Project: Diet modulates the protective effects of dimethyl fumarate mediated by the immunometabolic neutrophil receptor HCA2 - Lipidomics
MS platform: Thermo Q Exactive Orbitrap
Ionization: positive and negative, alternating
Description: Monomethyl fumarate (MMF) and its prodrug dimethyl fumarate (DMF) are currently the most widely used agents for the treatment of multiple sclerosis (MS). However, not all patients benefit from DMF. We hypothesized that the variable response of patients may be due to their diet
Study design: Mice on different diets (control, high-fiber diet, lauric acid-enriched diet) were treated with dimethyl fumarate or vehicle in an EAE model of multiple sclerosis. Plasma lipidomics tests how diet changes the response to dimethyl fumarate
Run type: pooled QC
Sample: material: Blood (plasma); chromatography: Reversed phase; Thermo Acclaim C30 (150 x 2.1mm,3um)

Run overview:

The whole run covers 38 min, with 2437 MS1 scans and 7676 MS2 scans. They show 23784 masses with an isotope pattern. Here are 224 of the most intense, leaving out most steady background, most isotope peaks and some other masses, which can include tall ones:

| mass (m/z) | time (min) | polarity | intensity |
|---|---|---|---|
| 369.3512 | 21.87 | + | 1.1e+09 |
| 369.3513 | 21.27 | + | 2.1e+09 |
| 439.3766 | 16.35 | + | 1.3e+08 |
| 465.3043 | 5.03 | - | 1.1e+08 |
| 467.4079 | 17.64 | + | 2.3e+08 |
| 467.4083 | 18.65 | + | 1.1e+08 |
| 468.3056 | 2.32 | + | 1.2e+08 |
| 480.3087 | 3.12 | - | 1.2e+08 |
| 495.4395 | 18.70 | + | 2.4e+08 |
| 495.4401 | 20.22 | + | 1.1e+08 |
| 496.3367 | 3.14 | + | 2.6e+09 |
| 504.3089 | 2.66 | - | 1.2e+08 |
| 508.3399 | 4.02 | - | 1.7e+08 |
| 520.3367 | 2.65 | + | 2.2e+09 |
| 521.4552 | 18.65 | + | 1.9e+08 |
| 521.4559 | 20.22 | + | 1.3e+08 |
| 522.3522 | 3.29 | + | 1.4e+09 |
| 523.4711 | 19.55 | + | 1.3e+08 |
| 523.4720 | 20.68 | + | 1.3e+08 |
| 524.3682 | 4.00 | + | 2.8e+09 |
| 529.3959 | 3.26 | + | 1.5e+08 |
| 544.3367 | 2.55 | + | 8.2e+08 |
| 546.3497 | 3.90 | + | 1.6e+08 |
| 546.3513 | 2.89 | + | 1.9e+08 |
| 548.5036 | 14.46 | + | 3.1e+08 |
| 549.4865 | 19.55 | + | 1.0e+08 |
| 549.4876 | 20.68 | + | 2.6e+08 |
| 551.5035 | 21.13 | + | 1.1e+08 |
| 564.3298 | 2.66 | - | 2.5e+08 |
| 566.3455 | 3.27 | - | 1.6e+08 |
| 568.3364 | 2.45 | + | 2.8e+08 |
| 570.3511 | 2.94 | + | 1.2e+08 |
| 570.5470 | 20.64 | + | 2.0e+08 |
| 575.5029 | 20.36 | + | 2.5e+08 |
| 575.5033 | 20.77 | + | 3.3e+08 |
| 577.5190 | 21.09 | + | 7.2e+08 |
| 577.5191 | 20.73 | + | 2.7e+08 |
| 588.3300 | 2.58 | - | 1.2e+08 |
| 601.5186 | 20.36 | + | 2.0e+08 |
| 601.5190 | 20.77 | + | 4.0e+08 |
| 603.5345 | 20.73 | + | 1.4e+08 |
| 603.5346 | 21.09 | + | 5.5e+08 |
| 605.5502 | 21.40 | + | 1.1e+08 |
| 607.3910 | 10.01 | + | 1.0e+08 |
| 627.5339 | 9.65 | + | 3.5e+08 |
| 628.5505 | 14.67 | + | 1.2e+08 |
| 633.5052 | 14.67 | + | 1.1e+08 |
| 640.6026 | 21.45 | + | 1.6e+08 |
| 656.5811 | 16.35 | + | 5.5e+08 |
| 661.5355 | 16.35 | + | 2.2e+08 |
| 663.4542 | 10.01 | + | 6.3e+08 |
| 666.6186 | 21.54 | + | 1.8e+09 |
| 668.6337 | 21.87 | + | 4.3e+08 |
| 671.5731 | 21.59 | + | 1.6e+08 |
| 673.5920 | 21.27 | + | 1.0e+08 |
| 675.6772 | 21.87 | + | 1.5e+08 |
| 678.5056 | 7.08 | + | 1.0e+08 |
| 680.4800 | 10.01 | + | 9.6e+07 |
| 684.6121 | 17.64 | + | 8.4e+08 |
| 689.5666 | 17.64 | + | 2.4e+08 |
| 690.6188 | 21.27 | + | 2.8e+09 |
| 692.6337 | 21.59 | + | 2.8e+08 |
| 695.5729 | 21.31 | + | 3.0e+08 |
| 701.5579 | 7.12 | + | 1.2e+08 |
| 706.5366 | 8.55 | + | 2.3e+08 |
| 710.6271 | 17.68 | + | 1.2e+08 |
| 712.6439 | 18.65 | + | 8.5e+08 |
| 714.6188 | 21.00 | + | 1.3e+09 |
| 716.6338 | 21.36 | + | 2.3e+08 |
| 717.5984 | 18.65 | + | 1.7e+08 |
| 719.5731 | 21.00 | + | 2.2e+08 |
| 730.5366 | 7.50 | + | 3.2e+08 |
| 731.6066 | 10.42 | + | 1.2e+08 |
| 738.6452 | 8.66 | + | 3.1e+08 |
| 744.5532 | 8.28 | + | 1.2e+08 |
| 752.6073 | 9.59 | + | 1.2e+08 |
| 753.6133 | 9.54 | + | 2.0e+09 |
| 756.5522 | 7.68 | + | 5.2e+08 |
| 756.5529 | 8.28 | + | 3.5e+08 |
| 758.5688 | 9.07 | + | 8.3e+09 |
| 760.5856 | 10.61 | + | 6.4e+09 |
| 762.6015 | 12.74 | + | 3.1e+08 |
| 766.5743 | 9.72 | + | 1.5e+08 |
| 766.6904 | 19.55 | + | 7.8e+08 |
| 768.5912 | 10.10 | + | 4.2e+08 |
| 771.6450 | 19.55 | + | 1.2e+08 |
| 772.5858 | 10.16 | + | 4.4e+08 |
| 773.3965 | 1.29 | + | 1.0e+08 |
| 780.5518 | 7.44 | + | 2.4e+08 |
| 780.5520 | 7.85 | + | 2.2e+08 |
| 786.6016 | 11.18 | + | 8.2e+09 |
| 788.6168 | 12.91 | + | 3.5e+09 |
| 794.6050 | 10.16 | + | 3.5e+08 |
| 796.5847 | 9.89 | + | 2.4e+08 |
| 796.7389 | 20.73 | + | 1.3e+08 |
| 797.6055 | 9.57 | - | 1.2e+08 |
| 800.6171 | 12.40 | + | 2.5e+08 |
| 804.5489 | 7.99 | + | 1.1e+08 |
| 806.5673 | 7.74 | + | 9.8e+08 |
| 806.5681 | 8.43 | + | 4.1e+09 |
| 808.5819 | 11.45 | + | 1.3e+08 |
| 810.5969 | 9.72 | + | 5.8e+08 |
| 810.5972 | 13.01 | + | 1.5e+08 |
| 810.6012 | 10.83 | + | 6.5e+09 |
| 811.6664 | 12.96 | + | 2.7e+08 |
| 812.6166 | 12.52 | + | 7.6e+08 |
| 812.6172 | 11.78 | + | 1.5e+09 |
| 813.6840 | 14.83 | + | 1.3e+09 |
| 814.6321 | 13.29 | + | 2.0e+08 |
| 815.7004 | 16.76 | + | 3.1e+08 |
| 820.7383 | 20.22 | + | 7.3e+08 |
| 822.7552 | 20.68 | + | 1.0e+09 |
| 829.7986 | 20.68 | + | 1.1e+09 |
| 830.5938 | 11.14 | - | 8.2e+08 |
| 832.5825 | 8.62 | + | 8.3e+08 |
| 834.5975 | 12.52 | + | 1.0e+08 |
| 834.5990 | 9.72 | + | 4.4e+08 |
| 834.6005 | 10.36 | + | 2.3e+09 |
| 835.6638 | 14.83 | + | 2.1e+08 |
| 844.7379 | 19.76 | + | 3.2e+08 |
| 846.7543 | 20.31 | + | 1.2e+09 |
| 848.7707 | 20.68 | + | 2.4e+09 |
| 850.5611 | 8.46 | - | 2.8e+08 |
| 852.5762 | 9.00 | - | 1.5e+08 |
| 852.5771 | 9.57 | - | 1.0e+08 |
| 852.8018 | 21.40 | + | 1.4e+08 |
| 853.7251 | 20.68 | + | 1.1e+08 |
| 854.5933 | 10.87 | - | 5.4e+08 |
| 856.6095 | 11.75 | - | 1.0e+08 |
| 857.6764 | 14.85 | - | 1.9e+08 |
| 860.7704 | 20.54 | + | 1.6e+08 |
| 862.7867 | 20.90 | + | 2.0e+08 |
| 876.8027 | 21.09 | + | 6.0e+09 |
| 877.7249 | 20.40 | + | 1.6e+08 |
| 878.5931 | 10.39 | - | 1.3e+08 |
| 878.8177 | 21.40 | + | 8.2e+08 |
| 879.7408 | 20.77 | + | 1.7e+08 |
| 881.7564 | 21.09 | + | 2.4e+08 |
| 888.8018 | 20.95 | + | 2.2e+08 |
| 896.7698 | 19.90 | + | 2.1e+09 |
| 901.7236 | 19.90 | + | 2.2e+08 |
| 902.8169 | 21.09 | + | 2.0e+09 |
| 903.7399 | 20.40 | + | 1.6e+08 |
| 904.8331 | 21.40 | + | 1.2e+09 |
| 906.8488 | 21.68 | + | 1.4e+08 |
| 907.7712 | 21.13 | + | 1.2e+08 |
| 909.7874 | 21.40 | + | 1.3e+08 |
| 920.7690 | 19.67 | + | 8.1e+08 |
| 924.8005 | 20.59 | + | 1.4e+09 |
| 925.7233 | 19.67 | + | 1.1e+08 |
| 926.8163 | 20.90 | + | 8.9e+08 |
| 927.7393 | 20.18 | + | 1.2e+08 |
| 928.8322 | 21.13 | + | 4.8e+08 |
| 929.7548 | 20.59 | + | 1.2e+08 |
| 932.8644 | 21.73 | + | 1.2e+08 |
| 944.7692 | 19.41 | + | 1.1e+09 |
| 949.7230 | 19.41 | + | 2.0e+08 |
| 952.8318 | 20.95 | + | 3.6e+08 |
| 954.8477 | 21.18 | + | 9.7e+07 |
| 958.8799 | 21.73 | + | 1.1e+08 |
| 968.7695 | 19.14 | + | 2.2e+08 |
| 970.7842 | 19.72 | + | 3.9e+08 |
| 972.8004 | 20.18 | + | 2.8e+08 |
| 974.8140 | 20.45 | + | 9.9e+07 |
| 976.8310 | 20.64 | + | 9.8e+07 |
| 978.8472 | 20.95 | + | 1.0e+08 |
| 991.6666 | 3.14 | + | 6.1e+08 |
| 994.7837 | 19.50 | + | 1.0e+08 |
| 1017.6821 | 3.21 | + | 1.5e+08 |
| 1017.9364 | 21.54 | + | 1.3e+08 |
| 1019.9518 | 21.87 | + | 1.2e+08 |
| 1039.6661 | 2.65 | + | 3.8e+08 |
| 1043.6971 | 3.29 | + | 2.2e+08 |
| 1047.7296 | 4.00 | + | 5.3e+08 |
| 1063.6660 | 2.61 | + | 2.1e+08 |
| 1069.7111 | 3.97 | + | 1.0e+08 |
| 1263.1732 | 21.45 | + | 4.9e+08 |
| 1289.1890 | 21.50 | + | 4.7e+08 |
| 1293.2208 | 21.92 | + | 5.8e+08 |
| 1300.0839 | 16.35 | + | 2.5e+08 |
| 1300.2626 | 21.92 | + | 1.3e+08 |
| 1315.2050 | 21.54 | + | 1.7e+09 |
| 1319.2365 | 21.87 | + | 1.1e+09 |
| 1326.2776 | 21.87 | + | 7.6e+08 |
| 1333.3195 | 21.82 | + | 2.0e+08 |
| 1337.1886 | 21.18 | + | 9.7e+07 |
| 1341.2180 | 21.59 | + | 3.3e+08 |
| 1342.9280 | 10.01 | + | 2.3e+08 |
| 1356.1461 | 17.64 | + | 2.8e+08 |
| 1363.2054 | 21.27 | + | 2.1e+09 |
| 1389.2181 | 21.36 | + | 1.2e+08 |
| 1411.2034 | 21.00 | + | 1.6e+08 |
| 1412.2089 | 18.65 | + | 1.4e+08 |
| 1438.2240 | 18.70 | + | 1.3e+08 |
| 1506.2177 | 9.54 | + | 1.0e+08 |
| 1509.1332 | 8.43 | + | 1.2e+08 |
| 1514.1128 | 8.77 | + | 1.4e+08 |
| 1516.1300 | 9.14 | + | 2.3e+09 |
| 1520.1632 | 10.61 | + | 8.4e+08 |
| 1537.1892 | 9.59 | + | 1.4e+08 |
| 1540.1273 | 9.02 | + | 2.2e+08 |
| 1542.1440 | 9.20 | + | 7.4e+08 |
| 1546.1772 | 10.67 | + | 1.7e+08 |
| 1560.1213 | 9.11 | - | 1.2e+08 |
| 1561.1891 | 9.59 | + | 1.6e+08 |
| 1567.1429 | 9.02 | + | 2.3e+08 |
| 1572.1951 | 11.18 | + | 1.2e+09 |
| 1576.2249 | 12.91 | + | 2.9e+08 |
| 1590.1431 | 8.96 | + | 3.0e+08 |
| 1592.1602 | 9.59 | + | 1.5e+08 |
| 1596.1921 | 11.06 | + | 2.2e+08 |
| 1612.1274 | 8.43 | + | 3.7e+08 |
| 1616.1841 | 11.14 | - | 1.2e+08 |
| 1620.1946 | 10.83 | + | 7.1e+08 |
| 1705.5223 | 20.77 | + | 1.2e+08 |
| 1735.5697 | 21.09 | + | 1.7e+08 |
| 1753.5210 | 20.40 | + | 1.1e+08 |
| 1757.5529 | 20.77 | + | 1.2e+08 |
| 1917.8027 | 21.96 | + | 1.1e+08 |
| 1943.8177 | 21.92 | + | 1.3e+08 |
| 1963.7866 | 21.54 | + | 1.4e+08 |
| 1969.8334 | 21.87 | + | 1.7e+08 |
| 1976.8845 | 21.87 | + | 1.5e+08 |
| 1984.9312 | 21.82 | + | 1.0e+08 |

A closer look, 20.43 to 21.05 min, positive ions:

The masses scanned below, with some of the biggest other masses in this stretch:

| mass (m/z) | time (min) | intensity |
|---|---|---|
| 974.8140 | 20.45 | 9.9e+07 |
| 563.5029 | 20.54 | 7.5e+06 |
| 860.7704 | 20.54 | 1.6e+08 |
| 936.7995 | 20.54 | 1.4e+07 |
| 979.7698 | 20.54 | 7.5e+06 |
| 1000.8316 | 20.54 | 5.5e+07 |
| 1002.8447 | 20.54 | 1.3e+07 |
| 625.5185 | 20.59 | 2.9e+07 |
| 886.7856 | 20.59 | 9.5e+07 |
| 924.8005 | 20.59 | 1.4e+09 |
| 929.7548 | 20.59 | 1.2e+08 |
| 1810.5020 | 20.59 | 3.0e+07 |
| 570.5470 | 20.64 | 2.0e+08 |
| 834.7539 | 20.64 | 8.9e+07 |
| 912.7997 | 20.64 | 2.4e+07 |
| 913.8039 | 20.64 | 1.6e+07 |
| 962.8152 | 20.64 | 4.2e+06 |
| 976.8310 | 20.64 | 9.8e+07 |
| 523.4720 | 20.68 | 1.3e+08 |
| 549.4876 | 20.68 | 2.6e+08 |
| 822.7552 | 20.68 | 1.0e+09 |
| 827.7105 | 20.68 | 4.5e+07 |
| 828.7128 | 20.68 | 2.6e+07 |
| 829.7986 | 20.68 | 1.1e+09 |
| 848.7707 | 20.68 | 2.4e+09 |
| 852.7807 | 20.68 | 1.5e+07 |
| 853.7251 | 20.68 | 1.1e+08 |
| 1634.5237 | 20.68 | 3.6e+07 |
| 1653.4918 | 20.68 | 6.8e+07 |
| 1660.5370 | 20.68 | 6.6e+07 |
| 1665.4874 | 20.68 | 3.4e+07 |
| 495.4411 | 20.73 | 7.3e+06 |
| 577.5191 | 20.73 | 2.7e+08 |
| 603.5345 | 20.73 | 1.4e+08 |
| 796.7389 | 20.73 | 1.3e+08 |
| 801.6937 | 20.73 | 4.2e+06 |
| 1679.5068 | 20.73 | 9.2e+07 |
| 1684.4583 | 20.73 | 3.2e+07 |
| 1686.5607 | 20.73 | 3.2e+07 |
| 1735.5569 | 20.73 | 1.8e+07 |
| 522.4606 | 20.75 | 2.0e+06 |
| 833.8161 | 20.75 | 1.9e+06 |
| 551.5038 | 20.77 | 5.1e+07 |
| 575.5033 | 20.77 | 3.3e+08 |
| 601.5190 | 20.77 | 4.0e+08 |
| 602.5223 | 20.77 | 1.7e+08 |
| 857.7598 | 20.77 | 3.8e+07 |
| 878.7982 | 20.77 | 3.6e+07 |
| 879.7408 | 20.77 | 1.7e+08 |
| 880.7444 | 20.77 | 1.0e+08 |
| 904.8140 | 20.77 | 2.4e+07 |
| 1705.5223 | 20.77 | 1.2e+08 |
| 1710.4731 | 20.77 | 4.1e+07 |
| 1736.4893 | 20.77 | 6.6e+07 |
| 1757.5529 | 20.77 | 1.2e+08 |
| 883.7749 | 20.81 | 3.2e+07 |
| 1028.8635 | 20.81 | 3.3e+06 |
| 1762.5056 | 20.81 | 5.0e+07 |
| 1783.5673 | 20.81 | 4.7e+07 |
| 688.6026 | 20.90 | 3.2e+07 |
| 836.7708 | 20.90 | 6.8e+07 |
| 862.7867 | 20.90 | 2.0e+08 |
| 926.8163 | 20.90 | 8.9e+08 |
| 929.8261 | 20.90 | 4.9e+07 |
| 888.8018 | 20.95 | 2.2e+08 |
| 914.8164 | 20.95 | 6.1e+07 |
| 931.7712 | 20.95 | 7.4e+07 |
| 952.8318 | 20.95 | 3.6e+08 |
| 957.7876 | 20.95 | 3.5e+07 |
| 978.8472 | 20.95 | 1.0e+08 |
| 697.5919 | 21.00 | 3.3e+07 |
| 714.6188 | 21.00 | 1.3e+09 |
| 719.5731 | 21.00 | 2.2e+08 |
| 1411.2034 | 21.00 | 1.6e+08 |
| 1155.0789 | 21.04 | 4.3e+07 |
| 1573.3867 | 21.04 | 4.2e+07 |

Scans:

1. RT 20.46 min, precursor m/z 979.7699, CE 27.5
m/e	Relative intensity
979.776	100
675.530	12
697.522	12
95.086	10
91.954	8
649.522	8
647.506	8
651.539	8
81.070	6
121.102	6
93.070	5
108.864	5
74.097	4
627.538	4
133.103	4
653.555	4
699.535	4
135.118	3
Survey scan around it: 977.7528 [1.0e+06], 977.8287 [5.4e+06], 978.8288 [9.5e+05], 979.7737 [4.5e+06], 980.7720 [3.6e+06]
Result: Best ion formula, uncertain: C63H104NaO6+.
Assigned peaks:
- 979.776 C63H104NaO6+ precursor
- 675.530 C43H72NaO4+
- 135.118 C10H15+
- 133.103 C10H13+
- 121.102 C9H13+
- 95.086 C7H11+
- 93.070 C7H9+
- 81.070 C6H9+

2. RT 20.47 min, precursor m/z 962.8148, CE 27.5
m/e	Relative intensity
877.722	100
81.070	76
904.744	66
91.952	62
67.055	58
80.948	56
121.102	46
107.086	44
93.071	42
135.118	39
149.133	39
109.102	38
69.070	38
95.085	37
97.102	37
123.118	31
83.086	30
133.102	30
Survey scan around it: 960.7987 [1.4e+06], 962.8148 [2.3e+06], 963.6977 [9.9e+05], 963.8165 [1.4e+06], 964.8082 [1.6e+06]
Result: Best ion formula, uncertain: C62H108NO6+. Confidence 0.77.
Assigned peaks:
- 904.744 C58H98NO6+ (C4H10 lost)
- 149.133 C11H17+
- 135.118 C10H15+
- 133.102 C10H13+
- 123.118 C9H15+
- 121.102 C9H13+
- 109.102 C8H13+
- 107.086 C8H11+
- 97.102 C7H13+
- 95.085 C7H11+
- 93.071 C7H9+
- 83.086 C6H11+
- 81.070 C6H9+
- 69.070 C5H9+
- 67.055 C5H7+

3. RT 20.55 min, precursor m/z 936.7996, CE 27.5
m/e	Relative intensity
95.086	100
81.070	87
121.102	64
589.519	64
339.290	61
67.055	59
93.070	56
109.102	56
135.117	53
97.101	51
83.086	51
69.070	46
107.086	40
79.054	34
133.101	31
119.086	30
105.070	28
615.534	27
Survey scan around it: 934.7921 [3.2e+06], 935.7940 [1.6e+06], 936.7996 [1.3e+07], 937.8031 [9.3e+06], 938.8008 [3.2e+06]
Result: Best ion formula, uncertain: C60H106NO6+.
Assigned peaks:
- 615.534 C40H71O4+
- 589.519 C38H69O4+
- 339.290 C21H39O3+
- 135.117 C10H15+
- 133.101 C10H13+
- 121.102 C9H13+
- 119.086 C9H11+
- 109.102 C8H13+
- 107.086 C8H11+
- 105.070 C8H9+
- 97.101 C7H13+
- 95.086 C7H11+
- 93.070 C7H9+
- 83.086 C6H11+
- 81.070 C6H9+
- 79.054 C6H7+
- 69.070 C5H9+
- 67.055 C5H7+

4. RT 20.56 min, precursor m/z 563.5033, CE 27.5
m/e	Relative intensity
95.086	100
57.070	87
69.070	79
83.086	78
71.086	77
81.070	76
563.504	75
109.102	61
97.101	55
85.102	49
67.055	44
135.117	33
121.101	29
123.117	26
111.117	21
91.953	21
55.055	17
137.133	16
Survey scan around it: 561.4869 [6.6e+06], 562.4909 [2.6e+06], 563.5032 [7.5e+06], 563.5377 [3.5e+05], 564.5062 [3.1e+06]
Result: The ion is C36H67O4+. Confidence 0.99. Class: Glycerolipids.
Assigned peaks:
- 563.504 C36H67O4+ precursor
- 137.133 C10H17+
- 135.117 C10H15+
- 123.117 C9H15+
- 121.101 C9H13+
- 111.117 C8H15+
- 109.102 C8H13+
- 97.101 C7H13+
- 95.086 C7H11+
- 85.102 C6H13+
- 83.086 C6H11+
- 81.070 C6H9+
- 71.086 C5H11+
- 69.070 C5H9+
- 67.055 C5H7+
- 57.070 C4H9+
- 55.055 C4H7+

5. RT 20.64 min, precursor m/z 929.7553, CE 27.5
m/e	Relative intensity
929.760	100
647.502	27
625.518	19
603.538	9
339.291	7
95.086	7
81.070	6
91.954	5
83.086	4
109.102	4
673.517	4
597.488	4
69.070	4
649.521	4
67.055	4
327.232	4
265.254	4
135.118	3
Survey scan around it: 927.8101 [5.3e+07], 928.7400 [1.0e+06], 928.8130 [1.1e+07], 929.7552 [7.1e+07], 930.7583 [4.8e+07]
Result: Ion C59H102NaO6+, likely [M+Na]+ of C59H102O6; structure open. Confidence 0.91. Class: Glycerolipids.
Assigned peaks:
- 929.760 C59H102NaO6+ precursor
- 673.517 C43H70NaO4+
- 265.254 C18H33O+
- 135.118 C10H15+
- 109.102 C8H13+
- 95.086 C7H11+
- 83.086 C6H11+
- 81.070 C6H9+
- 69.070 C5H9+
- 67.055 C5H7+

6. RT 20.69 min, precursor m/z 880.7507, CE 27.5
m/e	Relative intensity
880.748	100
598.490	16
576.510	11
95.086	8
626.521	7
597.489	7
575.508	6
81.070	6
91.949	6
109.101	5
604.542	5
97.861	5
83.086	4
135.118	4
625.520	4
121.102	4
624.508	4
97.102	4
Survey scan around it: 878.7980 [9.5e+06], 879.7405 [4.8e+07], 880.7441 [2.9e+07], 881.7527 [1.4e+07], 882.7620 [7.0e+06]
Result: Best ion formula, uncertain: C55H100NaO6+.

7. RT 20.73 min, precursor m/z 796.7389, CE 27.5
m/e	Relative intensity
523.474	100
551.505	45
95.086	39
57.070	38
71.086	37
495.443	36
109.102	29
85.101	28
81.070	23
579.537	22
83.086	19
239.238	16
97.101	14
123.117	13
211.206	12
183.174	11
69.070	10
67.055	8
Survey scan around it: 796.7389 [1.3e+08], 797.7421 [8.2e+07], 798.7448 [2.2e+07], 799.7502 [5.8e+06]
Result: Level 3: TG 46:0 | C49H94O6 | [M+NH4]+.
Assigned peaks:
- 579.537 C37H71O4+
- 551.505 C35H67O4+
- 523.474 C33H63O4+
- 495.443 C31H59O4+
- 239.238 C16H31O+
- 211.206 C14H27O+
- 183.174 C12H23O+
- 123.117 C9H15+
- 109.102 C8H13+
- 97.101 C7H13+
- 95.086 C7H11+
- 85.101 C6H13+
- 83.086 C6H11+
- 81.070 C6H9+
- 71.086 C5H11+
- 69.070 C5H9+
- 67.055 C5H7+
- 57.070 C4H9+

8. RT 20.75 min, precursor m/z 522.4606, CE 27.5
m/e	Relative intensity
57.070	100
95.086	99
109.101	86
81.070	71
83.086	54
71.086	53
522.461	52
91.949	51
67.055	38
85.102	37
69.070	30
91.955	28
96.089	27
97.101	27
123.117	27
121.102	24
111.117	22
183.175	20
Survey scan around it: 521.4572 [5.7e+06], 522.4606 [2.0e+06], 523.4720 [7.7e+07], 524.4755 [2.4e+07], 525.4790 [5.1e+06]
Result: Best ion formula, uncertain: C33H61O4+.

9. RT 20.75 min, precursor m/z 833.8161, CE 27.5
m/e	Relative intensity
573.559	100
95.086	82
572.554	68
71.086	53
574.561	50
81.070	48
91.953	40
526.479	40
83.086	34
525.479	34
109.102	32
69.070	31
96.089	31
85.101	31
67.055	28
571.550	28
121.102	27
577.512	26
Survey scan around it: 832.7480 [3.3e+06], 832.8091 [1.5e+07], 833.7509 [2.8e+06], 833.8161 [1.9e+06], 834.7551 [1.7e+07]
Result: Small ions: 121.102 C9H13+, 109.102 C8H13+, 95.086 C7H11+, 85.101 C6H13+, 83.086 C6H11+, 81.070 C6H9+, 71.086 C5H11+, 69.070 C5H9+, 67.055 C5H7+. Formula: undetermined. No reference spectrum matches. The spectrum may be mixed.

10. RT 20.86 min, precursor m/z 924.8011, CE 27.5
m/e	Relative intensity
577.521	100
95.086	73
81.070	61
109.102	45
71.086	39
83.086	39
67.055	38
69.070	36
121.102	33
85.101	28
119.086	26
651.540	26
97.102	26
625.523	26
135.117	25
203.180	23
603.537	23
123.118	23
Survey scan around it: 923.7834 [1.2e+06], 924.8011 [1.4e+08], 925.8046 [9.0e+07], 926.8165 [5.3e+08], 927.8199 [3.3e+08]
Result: This mass peaks at the same time as that of scan 5, and the two masses fit one molecule, C59H102O6, as [M+Na]+ there and [M+NH4]+ here. [M+NH4]+ of TG 56:6, C59H102O6 (rule-based lipid annotation).
Assigned peaks:
- 651.540 C43H71O4+
- 625.523 C41H69O4+
- 603.537 C39H71O4+
- 577.521 C37H69O4+
- 203.180 C15H23+
- 135.117 C10H15+
- 123.118 C9H15+
- 121.102 C9H13+
- 119.086 C9H11+
- 109.102 C8H13+
- 97.102 C7H13+
- 95.086 C7H11+
- 85.101 C6H13+
- 83.086 C6H11+
- 81.070 C6H9+
- 71.086 C5H11+
- 69.070 C5H9+
- 67.055 C5H7+

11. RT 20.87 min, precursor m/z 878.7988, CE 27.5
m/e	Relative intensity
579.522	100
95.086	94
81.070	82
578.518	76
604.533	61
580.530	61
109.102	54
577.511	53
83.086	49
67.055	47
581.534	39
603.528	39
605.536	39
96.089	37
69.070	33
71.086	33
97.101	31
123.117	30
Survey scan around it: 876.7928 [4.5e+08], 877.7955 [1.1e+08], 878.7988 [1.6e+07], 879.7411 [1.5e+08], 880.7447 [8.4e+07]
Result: Small ions: 123.117 C9H15+, 109.102 C8H13+, 97.101 C7H13+, 95.086 C7H11+, 83.086 C6H11+, 81.070 C6H9+, 71.086 C5H11+, 69.070 C5H9+, 67.055 C5H7+. Formula: undetermined. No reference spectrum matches.

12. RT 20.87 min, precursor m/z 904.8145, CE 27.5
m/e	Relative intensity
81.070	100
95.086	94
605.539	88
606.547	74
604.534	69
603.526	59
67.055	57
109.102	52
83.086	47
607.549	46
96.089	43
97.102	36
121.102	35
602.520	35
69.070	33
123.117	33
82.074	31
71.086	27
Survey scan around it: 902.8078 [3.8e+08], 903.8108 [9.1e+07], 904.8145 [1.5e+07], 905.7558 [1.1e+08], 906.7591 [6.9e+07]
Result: Best ion formula, uncertain: C57H108NO6+. What was isolated is the M+2 isotope of that ion. Confidence 0.54.

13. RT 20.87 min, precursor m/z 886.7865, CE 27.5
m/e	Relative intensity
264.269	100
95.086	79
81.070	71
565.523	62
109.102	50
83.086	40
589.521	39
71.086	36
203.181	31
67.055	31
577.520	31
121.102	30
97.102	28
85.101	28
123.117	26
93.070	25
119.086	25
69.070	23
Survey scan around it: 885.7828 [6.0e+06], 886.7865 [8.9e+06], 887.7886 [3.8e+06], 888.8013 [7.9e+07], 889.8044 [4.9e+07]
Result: The ion is C56H104NO6+. Confidence 0.99. Class: Glycerolipids.
Assigned peaks:
- 589.521 C38H69O4+
- 577.520 C37H69O4+
- 565.523 C36H69O4+
- 264.269 C18H34N+
- 203.181 C15H23+
- 123.117 C9H15+
- 121.102 C9H13+
- 119.086 C9H11+
- 109.102 C8H13+
- 97.102 C7H13+
- 95.086 C7H11+
- 93.070 C7H9+
- 85.101 C6H13+
- 83.086 C6H11+
- 81.070 C6H9+
- 71.086 C5H11+
- 69.070 C5H9+
- 67.055 C5H7+

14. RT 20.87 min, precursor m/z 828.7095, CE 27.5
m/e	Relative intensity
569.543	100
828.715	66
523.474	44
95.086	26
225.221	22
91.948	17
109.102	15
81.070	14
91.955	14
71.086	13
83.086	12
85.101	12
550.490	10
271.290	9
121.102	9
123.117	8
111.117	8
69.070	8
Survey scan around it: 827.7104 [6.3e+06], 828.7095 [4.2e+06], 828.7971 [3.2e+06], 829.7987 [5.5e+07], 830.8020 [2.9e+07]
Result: Best ion formula, uncertain: C51H96NaO6+. What was isolated is the M+1 isotope of that ion. Confidence 0.62.

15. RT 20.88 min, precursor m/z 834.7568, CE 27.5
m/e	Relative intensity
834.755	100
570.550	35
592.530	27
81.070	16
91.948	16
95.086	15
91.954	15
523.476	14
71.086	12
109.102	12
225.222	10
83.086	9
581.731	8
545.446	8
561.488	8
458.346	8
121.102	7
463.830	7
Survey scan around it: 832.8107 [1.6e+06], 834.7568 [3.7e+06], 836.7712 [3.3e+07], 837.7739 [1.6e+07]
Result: The ion is C52H100NO6+. Confidence 0.93. Class: Glycerolipids.
Assigned peaks:
- 834.755 C52H100NO6+ precursor
- 592.530 C37H70NO4+
- 570.550 C35H72NO4+
- 561.488 C36H65O4+
- 523.476 C33H63O4+
- 225.222 C15H29O+
- 121.102 C9H13+
- 109.102 C8H13+
- 95.086 C7H11+
- 83.086 C6H11+
- 81.070 C6H9+
- 71.086 C5H11+

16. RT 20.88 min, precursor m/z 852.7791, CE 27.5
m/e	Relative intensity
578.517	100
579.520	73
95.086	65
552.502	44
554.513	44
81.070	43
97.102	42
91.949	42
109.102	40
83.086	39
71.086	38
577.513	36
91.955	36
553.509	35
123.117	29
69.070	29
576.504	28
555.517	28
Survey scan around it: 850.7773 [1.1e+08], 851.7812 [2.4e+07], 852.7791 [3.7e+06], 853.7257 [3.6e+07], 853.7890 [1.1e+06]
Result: Small ions: 123.117 C9H15+, 109.102 C8H13+, 97.102 C7H13+, 95.086 C7H11+, 83.086 C6H11+, 81.070 C6H9+, 71.086 C5H11+, 69.070 C5H9+. Formula: undetermined. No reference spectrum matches.

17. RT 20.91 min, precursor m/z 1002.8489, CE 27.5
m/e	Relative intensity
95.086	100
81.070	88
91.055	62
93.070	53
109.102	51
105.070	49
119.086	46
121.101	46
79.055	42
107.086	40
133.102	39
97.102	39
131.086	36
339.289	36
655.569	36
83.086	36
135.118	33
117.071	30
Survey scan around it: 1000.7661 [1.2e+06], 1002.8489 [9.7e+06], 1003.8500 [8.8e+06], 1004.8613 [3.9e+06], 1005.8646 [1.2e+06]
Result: [M+NH4]+ of TG 62:9, C65H108O6 (rule-based lipid annotation). Only the total of carbons and double bonds is known.
Assigned peaks:
- 655.569 C43H75O4+
- 339.289 C21H39O3+
- 135.118 C10H15+
- 133.102 C10H13+
- 131.086 C10H11+
- 121.101 C9H13+
- 119.086 C9H11+
- 117.071 C9H9+
- 109.102 C8H13+
- 107.086 C8H11+
- 105.070 C8H9+
- 97.102 C7H13+
- 95.086 C7H11+
- 93.070 C7H9+
- 91.055 C7H7+
- 83.086 C6H11+
- 81.070 C6H9+
- 79.055 C6H7+

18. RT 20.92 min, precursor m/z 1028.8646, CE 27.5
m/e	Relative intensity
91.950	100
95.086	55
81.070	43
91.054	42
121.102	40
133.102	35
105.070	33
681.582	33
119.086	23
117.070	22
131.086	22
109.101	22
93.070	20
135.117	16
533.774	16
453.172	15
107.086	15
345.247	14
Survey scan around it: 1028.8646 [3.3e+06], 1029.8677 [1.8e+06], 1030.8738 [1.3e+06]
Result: Best ion formula, uncertain: C67H114NO6+. Confidence 0.74.
Assigned peaks:
- 681.582 C45H77O4+
- 135.117 C10H15+
- 133.102 C10H13+
- 131.086 C10H11+
- 121.102 C9H13+
- 119.086 C9H11+
- 117.070 C9H9+
- 109.101 C8H13+
- 107.086 C8H11+
- 105.070 C8H9+
- 95.086 C7H11+
- 93.070 C7H9+
- 91.054 C7H7+
- 81.070 C6H9+

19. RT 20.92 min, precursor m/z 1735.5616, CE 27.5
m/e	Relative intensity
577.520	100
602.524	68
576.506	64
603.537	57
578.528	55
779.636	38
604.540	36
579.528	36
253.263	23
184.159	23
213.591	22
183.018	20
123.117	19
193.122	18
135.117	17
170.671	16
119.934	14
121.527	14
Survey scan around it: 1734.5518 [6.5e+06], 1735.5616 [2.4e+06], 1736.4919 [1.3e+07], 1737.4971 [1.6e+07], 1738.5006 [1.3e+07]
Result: The ion is C110H208NO12+. Another ion of the same compound would help confirm this. Much of the strong signal is not assigned to this ion.

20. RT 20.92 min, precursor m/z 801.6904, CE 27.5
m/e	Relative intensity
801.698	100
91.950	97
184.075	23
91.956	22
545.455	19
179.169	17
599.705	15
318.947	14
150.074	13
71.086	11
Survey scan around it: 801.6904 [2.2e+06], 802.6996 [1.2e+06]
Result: Comes out with scan 7, and together they fit one molecule, C49H94O6, as [M+NH4]+ there and [M+Na]+ here. The ion is then C49H94NaO6+.

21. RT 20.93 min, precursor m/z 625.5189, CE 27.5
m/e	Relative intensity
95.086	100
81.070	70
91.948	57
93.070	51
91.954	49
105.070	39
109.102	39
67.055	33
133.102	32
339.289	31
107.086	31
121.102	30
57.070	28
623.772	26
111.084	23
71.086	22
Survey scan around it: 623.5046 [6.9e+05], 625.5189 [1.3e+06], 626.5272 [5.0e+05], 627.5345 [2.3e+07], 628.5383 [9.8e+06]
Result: This mass peaks at the same time as that of scan 5, whose fragments include this mass, so it may be a piece formed before the scan. From this scan alone: Ion C41H69O4+, likely [M+H-H2O]+ of C41H70O5; structure open. Confidence 0.85. Class: Glycerolipids. A better scan would help confirm this.
Assigned peaks:
- 339.289 C21H39O3+
- 133.102 C10H13+
- 121.102 C9H13+
- 109.102 C8H13+
- 107.086 C8H11+
- 105.070 C8H9+
- 95.086 C7H11+
- 93.070 C7H9+
- 81.070 C6H9+
- 71.086 C5H11+
- 67.055 C5H7+
- 57.070 C4H9+

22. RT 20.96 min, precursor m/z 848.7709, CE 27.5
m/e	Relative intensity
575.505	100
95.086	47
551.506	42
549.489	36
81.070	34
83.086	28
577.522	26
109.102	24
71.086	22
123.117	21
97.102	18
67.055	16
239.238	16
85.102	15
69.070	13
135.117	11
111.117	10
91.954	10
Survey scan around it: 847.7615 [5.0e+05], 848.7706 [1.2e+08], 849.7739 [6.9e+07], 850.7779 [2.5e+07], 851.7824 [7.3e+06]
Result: [M+NH4]+ of TG 50:2, C53H98O6 (rule-based lipid annotation).
Assigned peaks:
- 577.522 C37H69O4+
- 575.505 C37H67O4+
- 551.506 C35H67O4+
- 549.489 C35H65O4+
- 239.238 C16H31O+
- 135.117 C10H15+
- 123.117 C9H15+
- 111.117 C8H15+
- 109.102 C8H13+
- 97.102 C7H13+
- 95.086 C7H11+
- 85.102 C6H13+
- 83.086 C6H11+
- 81.070 C6H9+
- 71.086 C5H11+
- 69.070 C5H9+
- 67.055 C5H7+

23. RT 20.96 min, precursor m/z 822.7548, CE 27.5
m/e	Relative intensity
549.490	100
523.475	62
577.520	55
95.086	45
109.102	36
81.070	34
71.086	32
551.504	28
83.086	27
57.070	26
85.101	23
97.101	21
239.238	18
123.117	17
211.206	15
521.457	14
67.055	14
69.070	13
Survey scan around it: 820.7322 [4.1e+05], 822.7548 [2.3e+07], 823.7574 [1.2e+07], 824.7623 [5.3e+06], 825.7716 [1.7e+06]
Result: triacylglycerol; TG 48:1; C51H96O6; [M+NH4]+.
Assigned peaks:
- 577.520 C37H69O4+
- 551.504 C35H67O4+
- 549.490 C35H65O4+
- 523.475 C33H63O4+
- 521.457 C33H61O4+
- 239.238 C16H31O+
- 211.206 C14H27O+
- 123.117 C9H15+
- 109.102 C8H13+
- 97.101 C7H13+
- 95.086 C7H11+
- 85.101 C6H13+
- 83.086 C6H11+
- 81.070 C6H9+
- 71.086 C5H11+
- 69.070 C5H9+
- 67.055 C5H7+
- 57.070 C4H9+

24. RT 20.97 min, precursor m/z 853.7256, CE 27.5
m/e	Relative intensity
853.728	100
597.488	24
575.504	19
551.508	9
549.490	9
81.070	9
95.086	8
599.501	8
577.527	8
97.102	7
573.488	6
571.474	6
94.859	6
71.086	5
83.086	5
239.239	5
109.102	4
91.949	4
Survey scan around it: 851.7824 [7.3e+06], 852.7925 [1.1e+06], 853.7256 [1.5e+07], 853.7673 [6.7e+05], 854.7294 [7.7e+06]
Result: Elutes with scan 22, and together they fit one molecule, C53H98O6, as [M+NH4]+ there and [M+Na]+ here. That would make the ion C53H98NaO6+.
Assigned peaks:
- 853.728 C53H98NaO6+ precursor
- 597.488 C37H66NaO4+
- 239.239 C16H31O+
- 109.102 C8H13+
- 97.102 C7H13+
- 95.086 C7H11+
- 83.086 C6H11+
- 81.070 C6H9+
- 71.086 C5H11+

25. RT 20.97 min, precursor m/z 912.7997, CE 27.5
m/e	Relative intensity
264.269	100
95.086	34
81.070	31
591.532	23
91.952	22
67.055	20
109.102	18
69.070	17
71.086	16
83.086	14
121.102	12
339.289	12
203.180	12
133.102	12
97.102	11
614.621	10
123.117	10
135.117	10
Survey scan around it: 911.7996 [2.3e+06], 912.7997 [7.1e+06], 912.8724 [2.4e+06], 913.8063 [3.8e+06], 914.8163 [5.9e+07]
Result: The ion is C58H106NO6+. Confidence 0.96. Class: Glycerolipids.
Assigned peaks:
- 614.621 C42H80NO+
- 591.532 C38H71O4+
- 339.289 C21H39O3+
- 264.269 C18H34N+
- 203.180 C15H23+
- 135.117 C10H15+
- 133.102 C10H13+
- 123.117 C9H15+
- 121.102 C9H13+
- 109.102 C8H13+
- 97.102 C7H13+
- 95.086 C7H11+
- 83.086 C6H11+
- 81.070 C6H9+
- 71.086 C5H11+
- 69.070 C5H9+
- 67.055 C5H7+

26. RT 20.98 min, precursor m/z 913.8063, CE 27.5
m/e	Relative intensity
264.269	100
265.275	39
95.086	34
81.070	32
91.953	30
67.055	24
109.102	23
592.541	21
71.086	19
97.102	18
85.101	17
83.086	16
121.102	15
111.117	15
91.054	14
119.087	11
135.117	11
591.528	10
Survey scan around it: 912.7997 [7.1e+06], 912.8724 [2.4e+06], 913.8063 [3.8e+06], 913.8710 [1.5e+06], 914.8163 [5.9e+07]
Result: The ion is C58H106NO6+. Confidence 0.94. Class: Glycerolipids. What was isolated is the M+1 isotope of that ion.

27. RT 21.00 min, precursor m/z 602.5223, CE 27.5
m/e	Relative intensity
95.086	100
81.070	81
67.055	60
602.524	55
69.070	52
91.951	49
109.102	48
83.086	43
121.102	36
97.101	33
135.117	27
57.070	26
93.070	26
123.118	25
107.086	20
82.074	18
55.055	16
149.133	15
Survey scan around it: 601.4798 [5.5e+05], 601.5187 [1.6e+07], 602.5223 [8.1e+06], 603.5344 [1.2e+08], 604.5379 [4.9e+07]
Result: Best ion formula, uncertain: C39H69O4+.

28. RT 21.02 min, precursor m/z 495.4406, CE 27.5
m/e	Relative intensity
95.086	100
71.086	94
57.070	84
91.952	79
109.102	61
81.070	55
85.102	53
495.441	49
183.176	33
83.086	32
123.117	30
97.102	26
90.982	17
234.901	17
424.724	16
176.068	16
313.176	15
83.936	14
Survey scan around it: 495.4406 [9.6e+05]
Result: Best ion formula, uncertain: C31H59O4+.
Assigned peaks:
- 495.441 C31H59O4+ precursor
- 183.176 C12H23O+
- 123.117 C9H15+
- 109.102 C8H13+
- 97.102 C7H13+
- 95.086 C7H11+
- 85.102 C6H13+
- 83.086 C6H11+
- 81.070 C6H9+
- 71.086 C5H11+
- 57.070 C4H9+

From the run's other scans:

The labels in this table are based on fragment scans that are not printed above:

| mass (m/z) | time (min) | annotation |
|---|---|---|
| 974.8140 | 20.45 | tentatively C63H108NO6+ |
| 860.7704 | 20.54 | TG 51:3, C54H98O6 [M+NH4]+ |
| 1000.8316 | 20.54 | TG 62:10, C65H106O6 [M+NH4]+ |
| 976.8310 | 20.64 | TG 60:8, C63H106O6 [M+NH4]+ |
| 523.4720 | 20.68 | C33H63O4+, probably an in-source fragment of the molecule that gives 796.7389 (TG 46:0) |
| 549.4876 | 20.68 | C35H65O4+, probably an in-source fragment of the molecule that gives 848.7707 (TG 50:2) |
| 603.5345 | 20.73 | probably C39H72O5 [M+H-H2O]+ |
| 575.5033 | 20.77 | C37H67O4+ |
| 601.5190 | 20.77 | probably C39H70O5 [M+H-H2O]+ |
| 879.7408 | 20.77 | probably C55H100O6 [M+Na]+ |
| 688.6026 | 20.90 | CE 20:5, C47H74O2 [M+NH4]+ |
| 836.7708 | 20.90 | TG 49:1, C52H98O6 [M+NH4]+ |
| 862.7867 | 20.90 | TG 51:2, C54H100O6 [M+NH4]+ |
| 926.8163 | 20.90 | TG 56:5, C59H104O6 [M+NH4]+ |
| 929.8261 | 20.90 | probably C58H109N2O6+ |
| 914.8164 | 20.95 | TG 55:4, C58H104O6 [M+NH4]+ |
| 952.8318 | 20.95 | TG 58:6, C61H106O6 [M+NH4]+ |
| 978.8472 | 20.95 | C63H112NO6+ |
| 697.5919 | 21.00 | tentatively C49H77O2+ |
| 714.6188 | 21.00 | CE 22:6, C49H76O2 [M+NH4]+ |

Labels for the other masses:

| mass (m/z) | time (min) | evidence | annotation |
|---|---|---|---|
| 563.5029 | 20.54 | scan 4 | C36H67O4+ |
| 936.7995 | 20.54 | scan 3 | tentatively C60H106NO6+ |
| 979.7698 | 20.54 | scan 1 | tentatively C63H104NaO6+ |
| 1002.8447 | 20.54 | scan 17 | TG 62:9, C65H108O6 [M+NH4]+ |
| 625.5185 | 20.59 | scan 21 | probably C41H70O5 [M+H-H2O]+ |
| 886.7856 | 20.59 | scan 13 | C56H104NO6+ |
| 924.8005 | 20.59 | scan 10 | TG 56:6, C59H102O6 [M+NH4]+ |
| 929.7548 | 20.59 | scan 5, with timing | probably [M+Na]+ of the molecule that gives 924.8005 (TG 56:6) |
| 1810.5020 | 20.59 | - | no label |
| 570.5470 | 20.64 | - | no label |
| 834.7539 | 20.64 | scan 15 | C52H100NO6+ |
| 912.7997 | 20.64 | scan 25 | C58H106NO6+ |
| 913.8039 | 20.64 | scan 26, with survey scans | probably an isotope peak of 912.7997 |
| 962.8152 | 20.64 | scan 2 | tentatively C62H108NO6+ |
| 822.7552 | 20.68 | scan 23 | TG 48:1, C51H96O6 [M+NH4]+ |
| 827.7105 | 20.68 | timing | probably [M+Na]+ of the molecule that gives 822.7552 (TG 48:1) |
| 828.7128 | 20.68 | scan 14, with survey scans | probably an isotope peak of 827.7105 |
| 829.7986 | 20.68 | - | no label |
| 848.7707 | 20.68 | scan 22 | TG 50:2, C53H98O6 [M+NH4]+ |
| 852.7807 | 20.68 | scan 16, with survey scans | probably an isotope peak of 848.7707 |
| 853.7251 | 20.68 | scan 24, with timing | probably [M+Na]+ of the molecule that gives 848.7707 (TG 50:2) |
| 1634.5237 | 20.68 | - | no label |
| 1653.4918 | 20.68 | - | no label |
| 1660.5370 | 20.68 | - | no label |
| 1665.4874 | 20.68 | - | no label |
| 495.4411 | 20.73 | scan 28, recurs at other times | tentatively C31H59O4+ (perhaps background, or a peak's tail) |
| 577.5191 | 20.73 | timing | probably an in-source fragment of the molecule that gives 822.7552 (TG 48:1) |
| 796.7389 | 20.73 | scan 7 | TG 46:0, C49H94O6 [M+NH4]+ |
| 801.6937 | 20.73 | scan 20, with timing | probably [M+Na]+ of the molecule that gives 796.7389 (TG 46:0) |
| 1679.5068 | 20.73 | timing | probably [2M+NH4]+ of the molecule that gives 848.7707 (TG 50:2) |
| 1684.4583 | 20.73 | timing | probably [2M+Na]+ of the molecule that gives 848.7707 (TG 50:2) |
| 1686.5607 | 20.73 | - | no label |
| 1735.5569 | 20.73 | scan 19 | probably C110H208NO12+ (the spectrum may be mixed) |
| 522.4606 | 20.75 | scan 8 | perhaps an isotope peak of C33H61O4+ |
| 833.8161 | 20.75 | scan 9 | no label |
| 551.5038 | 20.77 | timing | probably an in-source fragment of the molecule that gives 796.7389 (TG 46:0) |
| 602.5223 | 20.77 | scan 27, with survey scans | probably an isotope peak of 601.5190 |
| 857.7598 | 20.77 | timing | probably [M+H]+ of the molecule that gives 879.7408 (C55H100O6) |
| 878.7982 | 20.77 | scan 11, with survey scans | probably an isotope peak of 874.7868 |
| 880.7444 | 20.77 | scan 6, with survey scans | probably an isotope peak of 879.7408 |
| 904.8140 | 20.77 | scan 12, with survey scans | probably an isotope peak of 900.8013 |
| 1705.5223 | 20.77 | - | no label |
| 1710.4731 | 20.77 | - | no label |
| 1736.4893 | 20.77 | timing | probably [2M+Na]+ of the molecule that gives 879.7408 (C55H100O6) |
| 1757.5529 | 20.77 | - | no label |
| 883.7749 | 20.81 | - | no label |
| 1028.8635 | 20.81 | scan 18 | tentatively C67H114NO6+ |
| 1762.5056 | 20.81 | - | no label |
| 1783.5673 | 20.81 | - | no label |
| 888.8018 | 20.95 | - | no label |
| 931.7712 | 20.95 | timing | probably [M+Na]+ of the molecule that gives 926.8163 (TG 56:5) |
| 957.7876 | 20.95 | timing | probably [M+Na]+ of the molecule that gives 952.8318 (TG 58:6) |
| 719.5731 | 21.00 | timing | probably [M+Na]+ of the molecule that gives 714.6188 (CE 22:6) |
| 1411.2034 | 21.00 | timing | probably [2M+NH4]+ of the molecule that gives 714.6188 (CE 22:6) |
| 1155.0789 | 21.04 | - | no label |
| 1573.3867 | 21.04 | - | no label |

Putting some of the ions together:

- At 20.59 min, 2 masses probably come from one molecule, TG 56:6 (C59H102O6): 924.8005 [M+NH4]+ and 929.7548 [M+Na]+.
- At 20.68 min, 5 masses probably come from one molecule, TG 50:2 (C53H98O6): 848.7707 [M+NH4]+, 853.7251 [M+Na]+, 1684.4583 [2M+Na]+, 1679.5068 [2M+NH4]+ and 549.4876 fragment.
- At 20.68 min, 3 masses probably come from one molecule, TG 48:1 (C51H96O6): 822.7552 [M+NH4]+, 827.7105 [M+Na]+ and 577.5191 fragment.
- At 20.73 min, 4 masses probably come from one molecule, TG 46:0 (C49H94O6): 796.7389 [M+NH4]+, 801.6937 [M+Na]+, 523.4720 fragment and 551.5038 fragment.
- At 20.77 min, 3 masses probably come from one molecule, C55H100O6: 879.7408 [M+Na]+, 857.7598 [M+H]+ and 1736.4893 [2M+Na]+.
- At 20.90 min, 2 masses probably come from one molecule, TG 56:5 (C59H104O6): 926.8163 [M+NH4]+ and 931.7712 [M+Na]+.
- At 20.95 min, 2 masses probably come from one molecule, TG 58:6 (C61H106O6): 952.8318 [M+NH4]+ and 957.7876 [M+Na]+.
- At 21.00 min, 3 masses probably come from one molecule, CE 22:6 (C49H76O2): 714.6188 [M+NH4]+, 719.5731 [M+Na]+ and 1411.2034 [2M+NH4]+.